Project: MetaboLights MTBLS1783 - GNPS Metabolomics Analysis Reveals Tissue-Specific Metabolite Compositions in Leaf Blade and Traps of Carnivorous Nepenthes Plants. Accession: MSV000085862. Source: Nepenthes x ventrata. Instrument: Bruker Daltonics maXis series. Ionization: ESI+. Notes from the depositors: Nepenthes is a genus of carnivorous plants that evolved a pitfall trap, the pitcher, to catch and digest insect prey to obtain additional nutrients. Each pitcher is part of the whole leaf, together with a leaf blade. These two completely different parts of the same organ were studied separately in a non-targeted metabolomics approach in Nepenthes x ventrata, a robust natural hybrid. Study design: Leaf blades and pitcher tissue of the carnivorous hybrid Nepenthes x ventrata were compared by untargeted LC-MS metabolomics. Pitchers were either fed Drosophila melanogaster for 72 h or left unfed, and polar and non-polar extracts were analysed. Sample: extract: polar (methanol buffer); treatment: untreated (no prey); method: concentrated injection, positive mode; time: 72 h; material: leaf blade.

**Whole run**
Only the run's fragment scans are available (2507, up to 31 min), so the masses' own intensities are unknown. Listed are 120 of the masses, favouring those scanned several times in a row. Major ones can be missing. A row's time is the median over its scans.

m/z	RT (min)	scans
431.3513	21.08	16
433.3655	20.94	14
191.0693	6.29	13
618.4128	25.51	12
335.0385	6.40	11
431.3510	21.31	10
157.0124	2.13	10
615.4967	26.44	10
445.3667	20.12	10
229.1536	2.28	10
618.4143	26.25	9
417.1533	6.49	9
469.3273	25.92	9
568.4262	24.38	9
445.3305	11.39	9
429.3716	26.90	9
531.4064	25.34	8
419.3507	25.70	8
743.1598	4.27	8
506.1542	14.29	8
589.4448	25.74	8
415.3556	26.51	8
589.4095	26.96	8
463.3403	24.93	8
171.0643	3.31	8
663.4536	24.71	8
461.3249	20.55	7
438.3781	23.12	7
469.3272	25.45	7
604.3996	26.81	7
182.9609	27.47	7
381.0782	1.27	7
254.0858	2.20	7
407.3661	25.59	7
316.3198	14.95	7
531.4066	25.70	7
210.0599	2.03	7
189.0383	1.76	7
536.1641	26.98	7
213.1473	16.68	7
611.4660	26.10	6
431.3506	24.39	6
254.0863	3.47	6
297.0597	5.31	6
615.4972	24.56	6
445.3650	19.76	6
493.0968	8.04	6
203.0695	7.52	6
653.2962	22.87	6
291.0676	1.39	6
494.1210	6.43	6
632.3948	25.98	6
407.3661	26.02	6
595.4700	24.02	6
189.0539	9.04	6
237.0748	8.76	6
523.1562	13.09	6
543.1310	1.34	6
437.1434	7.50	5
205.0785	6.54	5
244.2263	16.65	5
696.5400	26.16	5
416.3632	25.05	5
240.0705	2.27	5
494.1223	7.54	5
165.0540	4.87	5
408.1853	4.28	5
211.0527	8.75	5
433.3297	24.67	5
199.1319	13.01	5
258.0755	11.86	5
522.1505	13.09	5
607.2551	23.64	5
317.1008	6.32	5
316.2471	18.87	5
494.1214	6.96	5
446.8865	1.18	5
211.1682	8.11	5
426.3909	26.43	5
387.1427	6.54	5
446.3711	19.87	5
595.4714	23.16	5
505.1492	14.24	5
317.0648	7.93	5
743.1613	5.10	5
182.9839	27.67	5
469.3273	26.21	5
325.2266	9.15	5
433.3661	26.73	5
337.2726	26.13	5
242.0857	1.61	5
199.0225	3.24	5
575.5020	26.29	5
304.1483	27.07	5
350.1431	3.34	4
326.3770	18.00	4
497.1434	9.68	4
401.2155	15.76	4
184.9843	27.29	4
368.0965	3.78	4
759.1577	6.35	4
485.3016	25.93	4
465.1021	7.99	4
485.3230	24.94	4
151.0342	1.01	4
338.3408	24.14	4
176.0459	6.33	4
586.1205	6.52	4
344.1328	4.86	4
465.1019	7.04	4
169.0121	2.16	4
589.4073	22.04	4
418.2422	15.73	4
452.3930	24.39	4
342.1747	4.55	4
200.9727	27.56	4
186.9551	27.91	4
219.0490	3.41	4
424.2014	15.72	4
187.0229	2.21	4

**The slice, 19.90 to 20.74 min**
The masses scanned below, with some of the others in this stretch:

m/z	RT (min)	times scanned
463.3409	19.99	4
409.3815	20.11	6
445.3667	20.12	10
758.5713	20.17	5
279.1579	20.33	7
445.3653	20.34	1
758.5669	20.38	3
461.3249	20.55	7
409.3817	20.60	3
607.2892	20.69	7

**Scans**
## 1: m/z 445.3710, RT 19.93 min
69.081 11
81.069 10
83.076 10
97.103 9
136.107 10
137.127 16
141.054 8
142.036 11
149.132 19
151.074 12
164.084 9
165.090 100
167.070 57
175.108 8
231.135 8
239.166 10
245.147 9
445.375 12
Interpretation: Fragments with one fitting formula: 149.132 C11H17+. No confident formula. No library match.

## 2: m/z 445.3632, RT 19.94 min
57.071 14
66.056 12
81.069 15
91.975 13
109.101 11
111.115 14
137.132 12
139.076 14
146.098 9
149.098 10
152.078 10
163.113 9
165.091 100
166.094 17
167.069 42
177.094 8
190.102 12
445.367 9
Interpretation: Composition C29H49O3+; not identified further. This scan alone may not settle the call.

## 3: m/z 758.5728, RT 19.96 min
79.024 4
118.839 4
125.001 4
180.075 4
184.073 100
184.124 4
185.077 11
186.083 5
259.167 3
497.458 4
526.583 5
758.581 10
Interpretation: A weak lead: PC 34:2, C42H80NO8P, [M+H]+.
Fragment ions:
- 184.073: C5H15NO4P+

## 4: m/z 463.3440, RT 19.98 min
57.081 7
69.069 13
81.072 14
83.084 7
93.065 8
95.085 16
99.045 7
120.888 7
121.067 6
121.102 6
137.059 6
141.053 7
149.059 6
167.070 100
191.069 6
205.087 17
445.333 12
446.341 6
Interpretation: Mass differences fit H2O to 445.333. Fragments with one fitting formula: 99.045 C5H7O2+, 95.085 C7H11+. Formula candidates: C25H51O5S+ 0.37. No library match.

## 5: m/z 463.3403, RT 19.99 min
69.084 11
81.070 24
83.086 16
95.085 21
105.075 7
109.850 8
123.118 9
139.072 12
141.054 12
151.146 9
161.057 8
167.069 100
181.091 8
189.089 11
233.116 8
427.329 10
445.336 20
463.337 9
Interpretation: Composition C28H47O5+; not identified further.
Fragment ions:
- 81.070: C6H9+
- 83.086: C6H11+
- 95.085: C7H11+
- 141.054: C7H9O3+
- 167.069: C9H11O3+
- 189.089: C12H13O2+
- 233.116: C14H17O3+
- 463.337: C28H47O5+ precursor

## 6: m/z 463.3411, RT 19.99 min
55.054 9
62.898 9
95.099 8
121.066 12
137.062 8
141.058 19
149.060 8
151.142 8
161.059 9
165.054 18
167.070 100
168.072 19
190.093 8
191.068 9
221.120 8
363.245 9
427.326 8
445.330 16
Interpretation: Tentative composition C28H47O5+.
Fragment ions:
- 55.054: C4H7+
- 161.059: C10H9O2+
- 165.054: C9H9O3+
- 167.070: C9H11O3+
- 445.330: C28H45O4+ loss of H2O

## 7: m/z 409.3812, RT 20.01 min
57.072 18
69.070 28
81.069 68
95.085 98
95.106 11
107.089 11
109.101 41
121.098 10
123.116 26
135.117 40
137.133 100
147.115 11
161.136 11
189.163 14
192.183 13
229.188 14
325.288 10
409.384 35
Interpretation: Composition C30H49+; not identified further.
Fragment ions:
- 69.070: C5H9+
- 81.069: C6H9+
- 95.085: C7H11+
- 109.101: C8H13+
- 123.116: C9H15+
- 135.117: C10H15+
- 137.133: C10H17+
- 189.163: C14H21+
- 325.288: C24H37+ loss of C6H12
- 409.384: C30H49+ precursor

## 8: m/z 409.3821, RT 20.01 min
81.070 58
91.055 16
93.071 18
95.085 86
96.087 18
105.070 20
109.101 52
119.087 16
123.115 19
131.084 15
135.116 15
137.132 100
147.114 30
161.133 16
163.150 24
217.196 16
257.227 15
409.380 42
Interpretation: Composition C30H49+; not identified further.
Fragment ions:
- 81.070: C6H9+
- 91.055: C7H7+
- 95.085: C7H11+
- 105.070: C8H9+
- 109.101: C8H13+
- 135.116: C10H15+
- 137.132: C10H17+
- 161.133: C12H17+
- 257.227: C19H29+ loss of C11H20
- 409.380: C30H49+ precursor

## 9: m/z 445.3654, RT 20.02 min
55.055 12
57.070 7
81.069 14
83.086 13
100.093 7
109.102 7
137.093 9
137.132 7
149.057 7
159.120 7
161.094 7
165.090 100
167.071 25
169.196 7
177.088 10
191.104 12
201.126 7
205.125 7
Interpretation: Composition C29H49O3+; not identified further. Likely class: Prenol lipids.
Fragment ions:
- 55.055: C4H7+
- 57.070: C4H9+
- 81.069: C6H9+
- 83.086: C6H11+
- 137.132: C10H17+
- 165.090: C10H13O2+
- 201.126: C14H17O+

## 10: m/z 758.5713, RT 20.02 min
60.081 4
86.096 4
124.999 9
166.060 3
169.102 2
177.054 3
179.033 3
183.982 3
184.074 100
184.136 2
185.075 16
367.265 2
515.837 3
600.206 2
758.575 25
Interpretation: C42H80NO8P, seen as [M+H]+: PC 34:2. Only the total of carbons and double bonds is known. Class: phosphatidylcholine.
Fragment ions:
- 60.081: C3H10N+
- 86.096: C5H12N+
- 124.999: C2H6O4P+
- 184.074: C5H15NO4P+
- 758.575: C42H81NO8P+ precursor

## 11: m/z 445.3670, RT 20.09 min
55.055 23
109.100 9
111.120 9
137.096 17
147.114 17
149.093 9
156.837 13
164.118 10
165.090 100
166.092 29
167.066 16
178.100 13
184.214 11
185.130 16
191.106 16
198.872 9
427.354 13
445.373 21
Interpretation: Likely formula C29H48O3 ([M+H]+, ion C29H49O3+). Likely class: Prenol lipids.
Fragment ions:
- 55.055: C4H7+
- 109.100: C8H13+
- 137.096: C9H13O+
- 165.090: C10H13O2+
- 191.106: C12H15O2+
- 427.354: C29H47O2+ loss of H2O

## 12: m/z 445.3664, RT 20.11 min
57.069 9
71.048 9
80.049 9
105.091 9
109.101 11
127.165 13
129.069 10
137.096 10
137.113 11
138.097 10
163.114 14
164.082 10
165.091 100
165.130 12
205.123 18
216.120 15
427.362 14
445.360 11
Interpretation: Composition C29H49O3+; not identified further. Likely class: Prenol lipids.
Fragment ions:
- 57.069: C4H9+
- 105.091: C5H13O2+
- 109.101: C8H13+
- 129.069: C10H9+
- 137.096: C9H13O+
- 164.082: C10H12O2+•
- 165.091: C10H13O2+

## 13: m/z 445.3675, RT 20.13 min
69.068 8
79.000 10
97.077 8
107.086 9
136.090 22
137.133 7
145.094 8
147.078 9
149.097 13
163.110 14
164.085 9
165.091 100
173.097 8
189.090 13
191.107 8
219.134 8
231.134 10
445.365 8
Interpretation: Likely formula C29H48O3 ([M+H]+, ion C29H49O3+). Likely class: Prenol lipids.
Fragment ions:
- 107.086: C8H11+
- 137.133: C10H17+
- 165.091: C10H13O2+
- 189.090: C12H13O2+
- 191.107: C12H15O2+
- 445.365: C29H49O3+ precursor

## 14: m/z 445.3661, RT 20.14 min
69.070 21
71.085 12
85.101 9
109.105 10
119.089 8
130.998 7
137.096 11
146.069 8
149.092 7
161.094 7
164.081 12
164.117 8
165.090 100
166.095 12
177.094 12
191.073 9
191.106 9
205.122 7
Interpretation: Likely formula C29H48O3 ([M+H]+, ion C29H49O3+). Likely class: Prenol lipids.
Fragment ions:
- 69.070: C5H9+
- 71.085: C5H11+
- 85.101: C6H13+
- 137.096: C9H13O+
- 165.090: C10H13O2+
- 191.106: C12H15O2+
- 205.122: C13H17O2+

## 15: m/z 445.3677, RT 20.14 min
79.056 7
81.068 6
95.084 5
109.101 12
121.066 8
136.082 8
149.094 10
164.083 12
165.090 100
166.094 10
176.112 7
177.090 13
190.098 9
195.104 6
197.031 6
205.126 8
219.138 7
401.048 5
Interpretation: Tentative composition C29H49O3+.
Fragment ions:
- 95.084: C7H11+
- 109.101: C8H13+
- 164.083: C10H12O2+•
- 165.090: C10H13O2+
- 177.090: C11H13O2+
- 219.138: C14H19O2+

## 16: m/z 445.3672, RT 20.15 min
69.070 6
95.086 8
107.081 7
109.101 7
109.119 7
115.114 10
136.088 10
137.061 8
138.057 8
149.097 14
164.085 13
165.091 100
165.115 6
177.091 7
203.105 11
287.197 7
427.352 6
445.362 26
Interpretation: Likely formula C29H48O3 ([M+H]+, ion C29H49O3+). Likely class: Prenol lipids.
Fragment ions:
- 69.070: C5H9+
- 95.086: C7H11+
- 109.101: C8H13+
- 136.088: C9H12O+•
- 149.097: C10H13O+
- 165.091: C10H13O2+
- 177.091: C11H13O2+
- 445.362: C29H49O3+ precursor

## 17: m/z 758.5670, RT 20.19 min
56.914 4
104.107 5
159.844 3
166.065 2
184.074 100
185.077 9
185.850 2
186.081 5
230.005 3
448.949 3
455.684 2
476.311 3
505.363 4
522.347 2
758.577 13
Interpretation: Level 3: PC 34:2 | C42H80NO8P | [M+H]+. Sum composition; the individual chains are not resolved.
Fragment ions:
- 104.107: C5H14NO+

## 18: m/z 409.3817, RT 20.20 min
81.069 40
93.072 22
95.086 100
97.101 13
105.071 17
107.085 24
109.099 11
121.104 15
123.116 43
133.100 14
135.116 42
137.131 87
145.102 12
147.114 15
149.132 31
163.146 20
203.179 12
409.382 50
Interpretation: Composition C30H49+; not identified further.
Fragment ions:
- 81.069: C6H9+
- 95.086: C7H11+
- 97.101: C7H13+
- 107.085: C8H11+
- 123.116: C9H15+
- 135.116: C10H15+
- 137.131: C10H17+
- 145.102: C11H13+
- 149.132: C11H17+
- 203.179: C15H23+
- 409.382: C30H49+ precursor

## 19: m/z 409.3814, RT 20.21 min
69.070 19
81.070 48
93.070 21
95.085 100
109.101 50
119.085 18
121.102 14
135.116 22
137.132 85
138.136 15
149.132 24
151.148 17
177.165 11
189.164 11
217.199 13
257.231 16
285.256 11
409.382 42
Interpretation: Composition C30H49+; not identified further.
Fragment ions:
- 69.070: C5H9+
- 81.070: C6H9+
- 93.070: C7H9+
- 95.085: C7H11+
- 109.101: C8H13+
- 119.085: C9H11+
- 121.102: C9H13+
- 135.116: C10H15+
- 137.132: C10H17+
- 149.132: C11H17+
- 151.148: C11H19+
- 189.164: C14H21+
- 285.256: C21H33+ loss of C9H16
- 409.382: C30H49+ precursor

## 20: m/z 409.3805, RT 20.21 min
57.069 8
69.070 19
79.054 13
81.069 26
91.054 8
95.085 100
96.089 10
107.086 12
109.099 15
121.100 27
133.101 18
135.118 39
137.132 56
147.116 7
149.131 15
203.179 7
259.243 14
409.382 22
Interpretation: Composition C30H49+; not identified further.
Fragment ions:
- 57.069: C4H9+
- 69.070: C5H9+
- 79.054: C6H7+
- 81.069: C6H9+
- 91.054: C7H7+
- 95.085: C7H11+
- 107.086: C8H11+
- 121.100: C9H13+
- 133.101: C10H13+
- 137.132: C10H17+
- 147.116: C11H15+
- 149.131: C11H17+
- 203.179: C15H23+
- 259.243: C19H31+ loss of C11H18
- 409.382: C30H49+ precursor

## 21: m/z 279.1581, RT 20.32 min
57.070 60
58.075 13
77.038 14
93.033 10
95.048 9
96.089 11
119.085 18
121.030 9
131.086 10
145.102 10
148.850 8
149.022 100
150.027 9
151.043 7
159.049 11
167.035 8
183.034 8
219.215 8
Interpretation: Likely formula C16H22O4 ([M+H]+, ion C16H23O4+). Likely class: Benzene and substituted derivatives.
Ranked candidates for C16H22O4 [M+H]+:
- Diisobutyl phthalate, CC(C)COC(=O)c1ccccc1C(=O)OCC(C)C, p=0.26
- O=C1CCC2(CC1)OOC1(O2)C2CC3CC(C2)CC1C3, p=0.07
- Dibutyl phthalate, CCCCOC(=O)c1ccccc1C(=O)OCCCC, p=0.06
- Butyl isobutyl phthalate, CCCCOC(=O)c1ccccc1C(=O)OCC(C)C, p=0.03
- none of these, p=0.58
Fragment ions:
- 57.070: C4H9+
- 77.038: C6H5+
- 93.033: C6H5O+ loss of C10H18O3
- 95.048: C6H7O+ loss of C10H16O3
- 119.085: C9H11+ loss of C7H12O4
- 145.102: C11H13+ loss of C5H10O4
- 149.022: C8H5O3+ loss of C8H18O

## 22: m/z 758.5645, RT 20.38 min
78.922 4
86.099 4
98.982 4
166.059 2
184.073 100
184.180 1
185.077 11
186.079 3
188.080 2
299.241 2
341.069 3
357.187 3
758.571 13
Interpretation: Level 3: PC 34:2 | C42H80NO8P | [M+H]+.
Fragment ions:
- 184.073: C5H15NO4P+
- 758.571: C42H81NO8P+ precursor

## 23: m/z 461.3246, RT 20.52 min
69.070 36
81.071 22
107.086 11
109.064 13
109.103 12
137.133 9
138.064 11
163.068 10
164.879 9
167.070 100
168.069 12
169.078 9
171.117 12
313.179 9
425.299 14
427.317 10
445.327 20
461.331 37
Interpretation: Composition C28H45O5+; not identified further.
Fragment ions:
- 69.070: C5H9+
- 81.071: C6H9+
- 107.086: C8H11+
- 109.064: C7H9O+
- 137.133: C10H17+
- 167.070: C9H11O3+
- 171.117: C13H15+
- 461.331: C28H45O5+ precursor

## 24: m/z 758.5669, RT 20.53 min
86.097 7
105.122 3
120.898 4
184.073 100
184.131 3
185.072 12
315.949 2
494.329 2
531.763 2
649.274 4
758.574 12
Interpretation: PC 34:2, C42H80NO8P, [M+H]+; phosphatidylcholine by its class-specific fragments. Only the total of carbons and double bonds is known.
Fragment ions:
- 86.097: C5H12N+
- 184.073: C5H15NO4P+
- 758.574: C42H81NO8P+ precursor

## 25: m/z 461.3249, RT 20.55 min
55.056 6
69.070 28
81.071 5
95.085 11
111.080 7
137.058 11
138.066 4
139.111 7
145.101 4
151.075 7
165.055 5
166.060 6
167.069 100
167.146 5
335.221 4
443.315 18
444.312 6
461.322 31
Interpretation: Composition C28H45O5+; not identified further.
Fragment ions:
- 69.070: C5H9+
- 95.085: C7H11+
- 111.080: C7H11O+
- 139.111: C9H15O+
- 145.101: C11H13+
- 151.075: C9H11O2+
- 167.069: C9H11O3+
- 335.221: C20H31O4+ loss of C8H14O
- 443.315: C28H43O4+ loss of H2O
- 461.322: C28H45O5+ precursor

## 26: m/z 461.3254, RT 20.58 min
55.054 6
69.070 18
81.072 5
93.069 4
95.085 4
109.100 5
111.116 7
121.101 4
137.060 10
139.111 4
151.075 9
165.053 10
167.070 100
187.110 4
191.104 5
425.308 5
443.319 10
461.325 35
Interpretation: Composition C28H45O5+; not identified further.
Fragment ions:
- 55.054: C4H7+
- 69.070: C5H9+
- 93.069: C7H9+
- 95.085: C7H11+
- 109.100: C8H13+
- 111.116: C8H15+
- 121.101: C9H13+
- 139.111: C9H15O+
- 151.075: C9H11O2+
- 165.053: C9H9O3+
- 167.070: C9H11O3+
- 461.325: C28H45O5+ precursor

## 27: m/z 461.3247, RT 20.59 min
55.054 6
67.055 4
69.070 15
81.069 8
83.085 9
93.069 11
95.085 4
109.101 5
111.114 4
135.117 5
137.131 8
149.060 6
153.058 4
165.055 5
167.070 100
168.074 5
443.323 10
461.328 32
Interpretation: Composition C28H45O5+; not identified further.
Fragment ions:
- 55.054: C4H7+
- 67.055: C5H7+
- 69.070: C5H9+
- 81.069: C6H9+
- 83.085: C6H11+
- 93.069: C7H9+
- 95.085: C7H11+
- 109.101: C8H13+
- 135.117: C10H15+
- 165.055: C9H9O3+
- 167.070: C9H11O3+
- 461.328: C28H45O5+ precursor

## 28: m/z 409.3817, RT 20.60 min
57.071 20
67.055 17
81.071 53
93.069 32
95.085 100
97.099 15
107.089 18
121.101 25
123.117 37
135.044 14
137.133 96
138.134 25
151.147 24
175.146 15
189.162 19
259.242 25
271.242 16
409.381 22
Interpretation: Composition C30H49+; not identified further.
Ranked candidates:
- cycloartenol, CC(C)=CCCC(C)C1CCC2(C)C3CCC4C(C)(C)C(O)CCC45CC35CCC12C as [M+H-H2O]+, p=0.04
- C=C(CCC=C(C)CCC=C(C)C)C1CC=C(CCC=C(C)CCC=C(C)C)CC1 as [M+H]+, p=0.03
- obtusifoliol, C=C(CCC(C)C1CCC2(C)C3=C(CCC12C)C1(C)CCC(O)C(C)C1CC3)C(C)C as [M+H-H2O]+, p=0.03
- none of these, p=0.90
Fragment ions:
- 93.069: C7H9+
- 95.085: C7H11+
- 121.101: C9H13+
- 123.117: C9H15+
- 137.133: C10H17+
- 151.147: C11H19+
- 259.242: C19H31+ loss of C11H18
- 271.242: C20H31+ loss of C10H18
- 409.381: C30H49+ precursor

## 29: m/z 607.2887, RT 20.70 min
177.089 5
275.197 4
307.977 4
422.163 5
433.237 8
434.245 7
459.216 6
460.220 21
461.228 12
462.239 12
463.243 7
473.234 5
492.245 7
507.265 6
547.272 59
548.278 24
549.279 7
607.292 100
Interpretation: Tentative composition C36H39N4O5+.
Fragment ions:
- 275.197: C13H27N2O4+
- 460.220: C27H30N3O4+ loss of C9H9NO
- 461.228: C27H31N3O4+•
- 462.239: C27H32N3O4+ loss of C9H7NO
- 463.243: C27H33N3O4+•
- 507.265: C33H35N2O3+ loss of C3H4N2O2
- 547.272: C34H35N4O3+ loss of C2H4O2
- 607.292: C36H39N4O5+ precursor

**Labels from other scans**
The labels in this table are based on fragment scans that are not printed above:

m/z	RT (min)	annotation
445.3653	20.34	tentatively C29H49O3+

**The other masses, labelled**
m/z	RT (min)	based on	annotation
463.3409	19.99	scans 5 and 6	C28H47O5+
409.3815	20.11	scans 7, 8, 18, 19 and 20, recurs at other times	C30H49+ (perhaps background, or a peak's tail)
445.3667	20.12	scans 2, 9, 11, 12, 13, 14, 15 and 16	probably C29H48O3 [M+H]+
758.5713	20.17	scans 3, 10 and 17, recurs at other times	putatively PC 34:2, C42H80NO8P [M+H]+ (perhaps background, or a peak's tail)
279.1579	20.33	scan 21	probably C16H22O4 [M+H]+
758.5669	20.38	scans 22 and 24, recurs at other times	PC 34:2, C42H80NO8P [M+H]+ (perhaps background, or a peak's tail)
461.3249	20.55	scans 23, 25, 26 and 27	C28H45O5+
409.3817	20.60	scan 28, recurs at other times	C30H49+ (perhaps background, or a peak's tail)
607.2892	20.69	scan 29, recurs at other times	tentatively C36H39N4O5+ (perhaps background, or a peak's tail)